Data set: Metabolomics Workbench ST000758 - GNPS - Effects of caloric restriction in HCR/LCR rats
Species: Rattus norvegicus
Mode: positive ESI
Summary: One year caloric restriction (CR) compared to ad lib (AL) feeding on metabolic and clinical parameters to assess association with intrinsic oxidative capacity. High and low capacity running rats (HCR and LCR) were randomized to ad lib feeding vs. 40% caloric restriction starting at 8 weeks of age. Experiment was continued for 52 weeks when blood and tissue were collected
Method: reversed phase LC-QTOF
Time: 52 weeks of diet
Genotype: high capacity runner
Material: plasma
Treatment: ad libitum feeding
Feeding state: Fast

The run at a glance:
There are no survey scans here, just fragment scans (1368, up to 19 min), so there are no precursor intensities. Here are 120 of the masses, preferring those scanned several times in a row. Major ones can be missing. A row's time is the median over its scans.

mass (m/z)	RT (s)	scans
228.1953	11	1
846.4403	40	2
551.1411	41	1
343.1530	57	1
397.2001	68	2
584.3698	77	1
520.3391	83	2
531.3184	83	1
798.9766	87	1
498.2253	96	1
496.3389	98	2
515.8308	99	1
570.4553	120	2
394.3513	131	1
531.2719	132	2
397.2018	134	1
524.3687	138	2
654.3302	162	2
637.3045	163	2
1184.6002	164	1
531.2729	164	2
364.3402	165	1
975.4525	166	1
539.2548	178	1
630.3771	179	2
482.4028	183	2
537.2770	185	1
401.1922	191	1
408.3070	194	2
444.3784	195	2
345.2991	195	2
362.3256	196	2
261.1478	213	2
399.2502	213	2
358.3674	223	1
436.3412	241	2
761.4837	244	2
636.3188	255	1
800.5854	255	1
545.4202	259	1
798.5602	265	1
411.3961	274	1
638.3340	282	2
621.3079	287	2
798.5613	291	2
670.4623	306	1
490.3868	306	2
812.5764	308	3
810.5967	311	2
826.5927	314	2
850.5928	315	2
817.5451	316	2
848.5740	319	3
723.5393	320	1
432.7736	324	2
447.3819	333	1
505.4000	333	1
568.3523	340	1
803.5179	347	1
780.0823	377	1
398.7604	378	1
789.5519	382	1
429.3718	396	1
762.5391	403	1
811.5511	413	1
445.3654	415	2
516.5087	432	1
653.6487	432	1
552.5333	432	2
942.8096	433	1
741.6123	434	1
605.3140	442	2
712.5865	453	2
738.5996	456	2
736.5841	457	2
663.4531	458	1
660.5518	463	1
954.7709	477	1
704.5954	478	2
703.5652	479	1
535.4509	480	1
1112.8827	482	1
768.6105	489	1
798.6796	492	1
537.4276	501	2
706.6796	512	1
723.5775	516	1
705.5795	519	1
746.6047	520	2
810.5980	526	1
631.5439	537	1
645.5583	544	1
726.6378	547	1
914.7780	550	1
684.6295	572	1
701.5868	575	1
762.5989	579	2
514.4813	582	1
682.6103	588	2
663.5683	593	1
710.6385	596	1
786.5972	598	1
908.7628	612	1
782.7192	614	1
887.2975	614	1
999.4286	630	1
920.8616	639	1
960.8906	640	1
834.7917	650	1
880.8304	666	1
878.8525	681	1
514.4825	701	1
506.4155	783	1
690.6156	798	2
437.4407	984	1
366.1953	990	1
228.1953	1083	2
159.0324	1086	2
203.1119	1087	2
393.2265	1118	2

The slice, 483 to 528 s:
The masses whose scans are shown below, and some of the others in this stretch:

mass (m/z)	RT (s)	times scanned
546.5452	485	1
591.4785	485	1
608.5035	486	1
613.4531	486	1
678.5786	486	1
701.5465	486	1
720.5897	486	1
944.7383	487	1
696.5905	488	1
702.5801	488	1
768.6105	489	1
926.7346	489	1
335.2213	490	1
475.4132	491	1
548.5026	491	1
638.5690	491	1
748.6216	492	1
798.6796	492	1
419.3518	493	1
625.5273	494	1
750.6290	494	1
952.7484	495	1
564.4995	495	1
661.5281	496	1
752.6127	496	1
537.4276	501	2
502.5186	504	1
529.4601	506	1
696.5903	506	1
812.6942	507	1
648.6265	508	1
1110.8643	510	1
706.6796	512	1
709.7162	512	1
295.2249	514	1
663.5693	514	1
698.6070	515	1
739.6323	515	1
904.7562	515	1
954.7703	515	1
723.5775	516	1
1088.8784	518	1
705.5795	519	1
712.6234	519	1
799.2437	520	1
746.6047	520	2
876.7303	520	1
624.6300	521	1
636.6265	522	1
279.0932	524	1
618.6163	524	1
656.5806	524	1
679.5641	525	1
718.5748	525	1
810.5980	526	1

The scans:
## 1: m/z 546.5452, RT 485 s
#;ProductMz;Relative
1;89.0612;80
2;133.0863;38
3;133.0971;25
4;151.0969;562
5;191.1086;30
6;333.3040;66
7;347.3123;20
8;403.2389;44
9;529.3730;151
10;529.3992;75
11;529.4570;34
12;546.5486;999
Best ion formula, uncertain: C33H72NO4+. A better scan would help confirm this. Estimated probability 0.73.
Structure candidates for C33H68O4 [M+NH4]+, most likely first:
  CCCCCCCCCCCCCCCCCCCCCCCCCCCOCCOCCOCCO (in silico) 12%
  other 88%
Peaks:
  151.0969 C6H15O4+
  546.5486 precursor

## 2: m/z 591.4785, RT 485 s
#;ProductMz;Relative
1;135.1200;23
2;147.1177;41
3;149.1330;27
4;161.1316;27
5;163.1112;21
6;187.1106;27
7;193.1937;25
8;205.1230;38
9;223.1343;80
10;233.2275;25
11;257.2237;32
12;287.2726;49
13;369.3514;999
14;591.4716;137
Tentatively Cc1ccc(OCCCCCC(=O)OC2CCC3(C)C(=CCC4C3CCC3(C)C(C(C)CCCC(C)C)CCC43)C2)cc1 or a related isomer (C40H62O3, [M+H]+). Estimated probability 0.51.
Structure candidates for C40H62O3 [M+H]+, most likely first:
  Cc1ccc(OCCCCCC(=O)OC2CCC3(C)C(=CCC4C3CCC3(C)C(C(C)CCCC(C)C)CCC43)C2)cc1 23%
  CCCCCCOc1ccc(C(=O)OC2CCC3(C)C(=CCC4C3CCC3(C)C(C(C)CCCC(C)C)CCC43)C2)cc1 20%
  CCCCCCCCC1CCC2C3CC=C4CC(OC(=O)Oc5ccc(CCCCCC)cc5)CCC4(C)C3CCC12C 8%
  CCCCCCOc1ccccc1C(=O)OC1CCC2(C)C(=CCC3C2CCC2(C)C(C(C)CCCC(C)C)CCC32)C1 5%
  other 44%
Peaks:
  147.1177 C11H15+
  223.1343 C13H19O3+
  287.2726 C21H35+
  369.3514 C27H45+

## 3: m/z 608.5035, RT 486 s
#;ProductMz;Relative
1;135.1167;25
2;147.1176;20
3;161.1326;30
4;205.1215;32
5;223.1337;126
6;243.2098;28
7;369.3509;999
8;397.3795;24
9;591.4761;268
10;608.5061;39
Appears at about the same time as scan 2, and together they fit one molecule, C40H62O3, as [M+H]+ there and [M+NH4]+ here. Tentatively Cc1ccc(OCCCCCC(=O)OC2CCC3(C)C(=CCC4C3CCC3(C)C(C(C)CCCC(C)C)CCC43)C2)cc1 or a related isomer (C40H62O3, [M+NH4]+). Estimated probability 0.51. Likely class: Steroids and steroid derivatives.
Peaks:
  223.1337 C13H19O3+
  369.3509 C27H45+
  591.4761 C40H63O3+ (NH3 lost)
  608.5061 precursor

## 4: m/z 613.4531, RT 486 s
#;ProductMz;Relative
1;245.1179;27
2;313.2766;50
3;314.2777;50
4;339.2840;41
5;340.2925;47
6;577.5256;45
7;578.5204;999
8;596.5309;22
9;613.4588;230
Composition C40H62NaO3+; not identified further. This ion alone may not settle the call. Some main peaks are unassigned, so the spectrum may be mixed.

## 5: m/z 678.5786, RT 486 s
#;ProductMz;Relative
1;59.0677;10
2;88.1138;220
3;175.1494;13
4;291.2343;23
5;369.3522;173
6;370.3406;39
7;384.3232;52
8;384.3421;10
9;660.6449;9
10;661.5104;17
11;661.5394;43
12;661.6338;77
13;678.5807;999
Best ion formula, uncertain: C45H76NO3+. This ion alone may not settle the call.

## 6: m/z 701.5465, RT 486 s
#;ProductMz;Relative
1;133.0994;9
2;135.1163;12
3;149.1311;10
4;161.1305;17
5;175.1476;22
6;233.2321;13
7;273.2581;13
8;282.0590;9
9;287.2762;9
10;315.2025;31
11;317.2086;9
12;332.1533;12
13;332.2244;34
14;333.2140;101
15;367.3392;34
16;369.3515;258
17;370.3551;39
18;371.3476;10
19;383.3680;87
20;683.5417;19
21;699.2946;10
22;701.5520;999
Probably CE 18:3;O2, C45H74O4, as [M+Na]+. This ion alone may not settle the call. Estimated probability 0.83.
Peaks:
  135.1163 C10H15+
  367.3392 C27H43+
  683.5417 C45H72NaO3+ (H2O lost)
  701.5520 precursor

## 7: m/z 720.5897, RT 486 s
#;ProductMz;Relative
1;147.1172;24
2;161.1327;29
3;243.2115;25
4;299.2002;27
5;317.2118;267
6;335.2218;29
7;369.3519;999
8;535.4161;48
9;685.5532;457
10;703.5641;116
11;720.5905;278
Tentatively CCCCCC(O)C=CC1C(=O)C=CC1CC=CCCCC(=O)OC1CCC2(C)C(=CCC3C2CCC2(C)C(C(C)CCCC(C)C)CCC32)C1 (C47H74O4, [M+NH4]+). Estimated probability 0.60. Likely class: Steroids and steroid derivatives.
Structure candidates for C47H74O4 [M+NH4]+, most likely first:
  CCCCCC(O)C=CC1C(=O)C=CC1CC=CCCCC(=O)OC1CCC2(C)C(=CCC3C2CCC2(C)C(C(C)CCCC(C)C)CCC32)C1 60%
  other 40%
Peaks:
  317.2118 C20H29O3+
  369.3519 C27H45+
  535.4161 C36H55O3+
  685.5532 C47H73O3+ (H2O + NH3 lost)
  703.5641 C47H75O4+ (NH3 lost)
  720.5905 precursor

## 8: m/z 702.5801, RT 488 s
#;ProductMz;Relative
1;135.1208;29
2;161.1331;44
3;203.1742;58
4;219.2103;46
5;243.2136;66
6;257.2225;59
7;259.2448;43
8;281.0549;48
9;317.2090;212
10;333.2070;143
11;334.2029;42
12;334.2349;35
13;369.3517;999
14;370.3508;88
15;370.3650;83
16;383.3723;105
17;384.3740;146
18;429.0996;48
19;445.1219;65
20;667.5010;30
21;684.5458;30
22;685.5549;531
Composition C47H76NO3+; not identified further. This ion alone may not settle the call. Estimated probability 0.92.
Peaks:
  161.1331 C12H17+
  219.2103 C16H27+
  259.2448 C19H31+
  369.3517 C27H45+
  384.3740 C28H48+•
  685.5549 C47H73O3+ (NH3 lost)

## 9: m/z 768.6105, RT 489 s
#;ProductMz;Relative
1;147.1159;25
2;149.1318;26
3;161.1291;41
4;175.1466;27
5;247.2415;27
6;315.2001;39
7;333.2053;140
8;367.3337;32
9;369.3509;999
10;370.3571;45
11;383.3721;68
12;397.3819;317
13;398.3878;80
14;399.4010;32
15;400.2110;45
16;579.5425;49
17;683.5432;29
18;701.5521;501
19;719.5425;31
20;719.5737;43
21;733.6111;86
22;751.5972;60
Ion C48H82NO6+, likely [M+NH4]+ of C48H78O6; structure open. Estimated probability 0.71.
Peaks:
  333.2053 C20H29O4+
  369.3509 C27H45+
  397.3819 C29H49+
  400.2110 C23H30NO5+
  701.5521 C47H73O4+

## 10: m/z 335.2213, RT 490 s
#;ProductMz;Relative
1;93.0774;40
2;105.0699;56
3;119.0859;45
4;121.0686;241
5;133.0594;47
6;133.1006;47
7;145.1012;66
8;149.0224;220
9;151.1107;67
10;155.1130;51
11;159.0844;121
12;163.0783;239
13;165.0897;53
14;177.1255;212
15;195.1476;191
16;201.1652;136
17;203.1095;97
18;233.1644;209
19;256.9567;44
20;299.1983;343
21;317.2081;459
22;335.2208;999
Ion C20H31O4+, likely [M+H]+ of C20H30O4; structure open.

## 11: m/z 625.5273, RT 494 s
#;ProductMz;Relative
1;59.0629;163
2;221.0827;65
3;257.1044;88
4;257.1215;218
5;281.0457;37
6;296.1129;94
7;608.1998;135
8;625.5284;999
Best ion formula, uncertain: C40H69N2O3+. This ion alone may not settle the call.

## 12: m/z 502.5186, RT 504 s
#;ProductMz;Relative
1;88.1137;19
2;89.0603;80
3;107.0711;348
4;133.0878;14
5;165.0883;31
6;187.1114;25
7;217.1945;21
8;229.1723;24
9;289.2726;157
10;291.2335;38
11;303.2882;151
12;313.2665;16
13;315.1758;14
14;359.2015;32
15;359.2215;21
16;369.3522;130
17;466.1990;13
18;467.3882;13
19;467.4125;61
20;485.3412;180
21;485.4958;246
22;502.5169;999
Best ion formula, uncertain: C31H68NO3+. Estimated probability 0.62.
Structure candidates for C31H64O3 [M+NH4]+, most likely first:
  CCCCCCCCCCCCCCCCCCCCCCCCCCCOCCOCCO (in silico) 11%
  CCCCCCCCCCCCCCOCCOCCOCCCCCCCCCCCCC (in silico) 4%
  other 85%
Peaks:
  107.0711 C4H11O3+
  289.2726 C17H37O3+
  303.2882 C18H39O3+
  485.4958 C31H65O3+ (NH3 lost)
  502.5169 precursor

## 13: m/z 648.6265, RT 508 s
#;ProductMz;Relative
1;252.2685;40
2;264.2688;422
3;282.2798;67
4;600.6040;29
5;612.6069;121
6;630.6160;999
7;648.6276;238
Level 3: Cer 18:1;O2/24:1 | C42H81NO3 | [M+H]+. Double-bond positions are not determined.
Peaks:
  264.2688 C18H34N+
  282.2798 C18H36NO+
  612.6069 C42H78NO+ (2 H2O lost)
  630.6160 C42H80NO2+ (H2O lost)
  648.6276 precursor

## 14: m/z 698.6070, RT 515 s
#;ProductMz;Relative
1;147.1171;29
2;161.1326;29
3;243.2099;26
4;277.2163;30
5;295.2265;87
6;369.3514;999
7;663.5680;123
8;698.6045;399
Ion C45H80NO4+, likely [M+NH4]+ of C45H76O4; structure open. Estimated probability 0.99. Likely class: Steroids and steroid derivatives.
Peaks:
  295.2265 C18H31O3+
  369.3514 C27H45+
  663.5680 C45H75O3+ (H2O + NH3 lost)
  698.6045 precursor

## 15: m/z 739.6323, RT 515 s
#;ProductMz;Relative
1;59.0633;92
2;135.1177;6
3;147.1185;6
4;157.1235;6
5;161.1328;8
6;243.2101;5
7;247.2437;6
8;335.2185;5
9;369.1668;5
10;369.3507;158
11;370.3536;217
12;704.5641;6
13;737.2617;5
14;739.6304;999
Composition C47H83N2O4+; not identified further. This ion alone may not settle the call. Estimated probability 0.93.

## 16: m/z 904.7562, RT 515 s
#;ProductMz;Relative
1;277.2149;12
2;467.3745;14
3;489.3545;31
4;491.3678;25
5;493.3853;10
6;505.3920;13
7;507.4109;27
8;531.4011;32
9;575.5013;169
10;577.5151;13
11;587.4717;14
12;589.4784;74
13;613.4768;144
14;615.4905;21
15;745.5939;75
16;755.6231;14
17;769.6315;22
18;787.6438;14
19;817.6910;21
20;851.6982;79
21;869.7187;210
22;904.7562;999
Ion C55H102NO8+, likely [M+NH4]+ of C55H98O8; structure open. Estimated probability 0.95.
Peaks:
  277.2149 C18H29O2+
  467.3745 C28H51O5+
  489.3545 C37H45+
  491.3678 C37H47+
  493.3853 C37H49+
  505.3920 C31H53O5+
  575.5013 C37H67O4+
  587.4717 C37H63O5+
  615.4905 C38H65NO5+•
  787.6438 C49H87O7+
  817.6910 C51H93O7+ (C4H9NO lost)
  869.7187 C55H97O7+ (H2O + NH3 lost)
  904.7562 precursor

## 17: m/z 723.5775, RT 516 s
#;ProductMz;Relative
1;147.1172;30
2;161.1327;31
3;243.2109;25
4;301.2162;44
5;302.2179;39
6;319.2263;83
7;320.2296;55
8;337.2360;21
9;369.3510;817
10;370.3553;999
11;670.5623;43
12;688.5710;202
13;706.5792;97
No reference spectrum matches. Candidate ion formulas, none certain: C42H80N2O5P+ 0.08.

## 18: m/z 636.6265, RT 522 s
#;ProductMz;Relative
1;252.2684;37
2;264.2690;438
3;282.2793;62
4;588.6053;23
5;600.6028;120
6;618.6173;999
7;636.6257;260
Level 3: Cer 18:1;O2/23:0 | C41H81NO3 | [M+H]+. Double-bond positions are not determined.
Peaks:
  264.2690 C18H34N+
  282.2793 C18H36NO+
  618.6173 C41H80NO2+ (H2O lost)
  636.6257 precursor

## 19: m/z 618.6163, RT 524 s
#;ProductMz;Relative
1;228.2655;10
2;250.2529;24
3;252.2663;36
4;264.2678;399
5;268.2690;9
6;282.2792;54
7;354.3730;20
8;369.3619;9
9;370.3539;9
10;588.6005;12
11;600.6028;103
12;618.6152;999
Appears at about the same time as scan 18, and the two masses fit one molecule, C41H81NO3, as [M+H]+ there and [M+H-H2O]+ here. That would make the ion C41H80NO2+.
Peaks:
  250.2529 C17H32N+
  264.2678 C18H34N+
  282.2792 C18H36NO+
  354.3730 C23H48NO+
  618.6152 precursor

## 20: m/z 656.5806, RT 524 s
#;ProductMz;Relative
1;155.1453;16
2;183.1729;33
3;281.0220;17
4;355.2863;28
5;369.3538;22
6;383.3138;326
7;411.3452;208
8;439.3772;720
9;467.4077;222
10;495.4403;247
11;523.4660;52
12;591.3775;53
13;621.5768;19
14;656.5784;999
triacylglycerol; TG 36:0; C39H74O6; [M+NH4]+. Sum composition; the individual chains are not resolved.
Peaks:
  383.3138 C23H43O4+
  411.3452 C25H47O4+
  439.3772 C27H51O4+
  467.4077 C29H55O4+
  495.4403 C31H59O4+
  656.5784 precursor

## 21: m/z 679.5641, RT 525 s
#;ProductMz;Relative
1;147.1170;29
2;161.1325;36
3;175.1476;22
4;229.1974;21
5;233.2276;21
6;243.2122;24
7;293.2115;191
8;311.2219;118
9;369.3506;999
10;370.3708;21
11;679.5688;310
Composition C45H75O4+; not identified further. Estimated probability 0.98. Likely class: Steroids and steroid derivatives.
Peaks:
  293.2115 C18H29O3+
  311.2219 C18H31O4+
  369.3506 C27H45+
  679.5688 precursor

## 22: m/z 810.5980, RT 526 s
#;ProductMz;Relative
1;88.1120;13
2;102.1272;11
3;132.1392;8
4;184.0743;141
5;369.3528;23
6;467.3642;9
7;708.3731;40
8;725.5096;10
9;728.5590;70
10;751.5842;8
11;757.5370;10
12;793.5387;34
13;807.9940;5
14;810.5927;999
Fragments are those of a phosphatidylcholine. Mass fits PC 38:4, C46H84NO8P, as [M+H]+. Sum composition; the individual chains are not resolved.
Peaks:
  88.1120 C5H14N+
  102.1272 C6H16N+
  132.1392 C7H18NO+
  184.0743 C5H15NO4P+
  369.3528 C27H45+
  467.3642 C28H52O3P+
  725.5096 C41H74O8P+ (C5H11N lost)
  728.5590 C41H79NO7P+ (C5H6O lost)

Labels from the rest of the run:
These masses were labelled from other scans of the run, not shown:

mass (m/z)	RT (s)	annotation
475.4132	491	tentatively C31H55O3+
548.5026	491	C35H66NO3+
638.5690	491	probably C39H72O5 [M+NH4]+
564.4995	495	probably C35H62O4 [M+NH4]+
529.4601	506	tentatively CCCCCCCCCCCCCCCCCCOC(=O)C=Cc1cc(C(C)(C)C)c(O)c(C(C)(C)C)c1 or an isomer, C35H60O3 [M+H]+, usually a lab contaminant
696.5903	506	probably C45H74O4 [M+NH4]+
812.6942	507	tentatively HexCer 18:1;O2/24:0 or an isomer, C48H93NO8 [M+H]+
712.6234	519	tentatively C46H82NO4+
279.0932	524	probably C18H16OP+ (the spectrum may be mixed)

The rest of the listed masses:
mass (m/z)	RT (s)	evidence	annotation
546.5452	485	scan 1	tentatively C33H72NO4+
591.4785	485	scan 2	tentatively Cc1ccc(OCCCCCC(=O)OC2CCC3(C)C(=CCC4C3CCC3(C)C(C(C)CCCC(C)C)CCC43)C2)cc1 or an isomer, C40H62O3 [M+H]+
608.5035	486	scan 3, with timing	probably [M+NH4]+ of the molecule that gives 591.4785 (C40H62O3)
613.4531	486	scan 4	probably C40H62NaO3+ (the spectrum may be mixed)
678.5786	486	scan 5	tentatively C45H76NO3+
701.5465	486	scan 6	likely CE 18:3;O2, C45H74O4 [M+Na]+
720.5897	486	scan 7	tentatively CCCCCC(O)C=CC1C(=O)C=CC1CC=CCCCC(=O)OC1CCC2(C)C(=CCC3C2CCC2(C)C(C(C)CCCC(C)C)CCC32)C1, C47H74O4 [M+NH4]+
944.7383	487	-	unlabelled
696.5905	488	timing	probably [M+NH4]+ of the molecule that gives 701.5465 (likely CE 18:3;O2)
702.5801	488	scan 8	probably C47H76NO3+
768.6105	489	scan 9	probably C48H78O6 [M+NH4]+
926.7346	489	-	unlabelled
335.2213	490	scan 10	probably C20H30O4 [M+H]+
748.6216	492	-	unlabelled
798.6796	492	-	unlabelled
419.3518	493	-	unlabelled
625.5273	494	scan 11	tentatively C40H69N2O3+
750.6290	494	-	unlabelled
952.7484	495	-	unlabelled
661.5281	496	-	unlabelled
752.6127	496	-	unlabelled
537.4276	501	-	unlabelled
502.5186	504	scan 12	tentatively C31H68NO3+
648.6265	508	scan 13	Cer 18:1;O2/24:1, C42H81NO3 [M+H]+
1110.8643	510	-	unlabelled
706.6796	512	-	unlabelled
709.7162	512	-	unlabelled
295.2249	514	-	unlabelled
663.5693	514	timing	probably [M+H-H2O]+ of the molecule that gives 698.6070 (C45H76O4)
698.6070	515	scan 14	probably C45H76O4 [M+NH4]+
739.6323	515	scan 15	probably C47H83N2O4+
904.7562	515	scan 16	probably C55H98O8 [M+NH4]+
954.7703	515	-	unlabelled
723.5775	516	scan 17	unlabelled
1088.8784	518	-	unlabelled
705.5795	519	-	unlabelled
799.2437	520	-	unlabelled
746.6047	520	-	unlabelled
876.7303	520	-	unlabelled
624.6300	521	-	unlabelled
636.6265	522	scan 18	Cer 18:1;O2/23:0, C41H81NO3 [M+H]+
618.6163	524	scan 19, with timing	probably [M+H-H2O]+ of the molecule that gives 636.6265 (Cer 18:1;O2/23:0)
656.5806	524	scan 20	TG 36:0, C39H74O6 [M+NH4]+
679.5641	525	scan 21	C45H75O4+
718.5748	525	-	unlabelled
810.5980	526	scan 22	PC 38:4, C46H84NO8P [M+H]+

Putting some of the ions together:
- At 485 s, 2 masses probably come from one molecule, tentatively Cc1ccc(OCCCCCC(=O)OC2CCC3(C)C(=CCC4C3CCC3(C)C(C(C)CCCC(C)C)CCC43)C2)cc1 or an isomer (C40H62O3): 591.4785 [M+H]+ and 608.5035 [M+NH4]+.
- At 486 s, 2 masses probably come from one molecule, likely CE 18:3;O2 (C45H74O4): 701.5465 [M+Na]+ and 696.5905 [M+NH4]+.
- At 515 s, 2 masses probably come from one molecule, C45H76O4: 698.6070 [M+NH4]+ and 663.5693 [M+H-H2O]+.
- At 522 s, 2 masses probably come from one molecule, Cer 18:1;O2/23:0 (C41H81NO3): 636.6265 [M+H]+ and 618.6163 [M+H-H2O]+.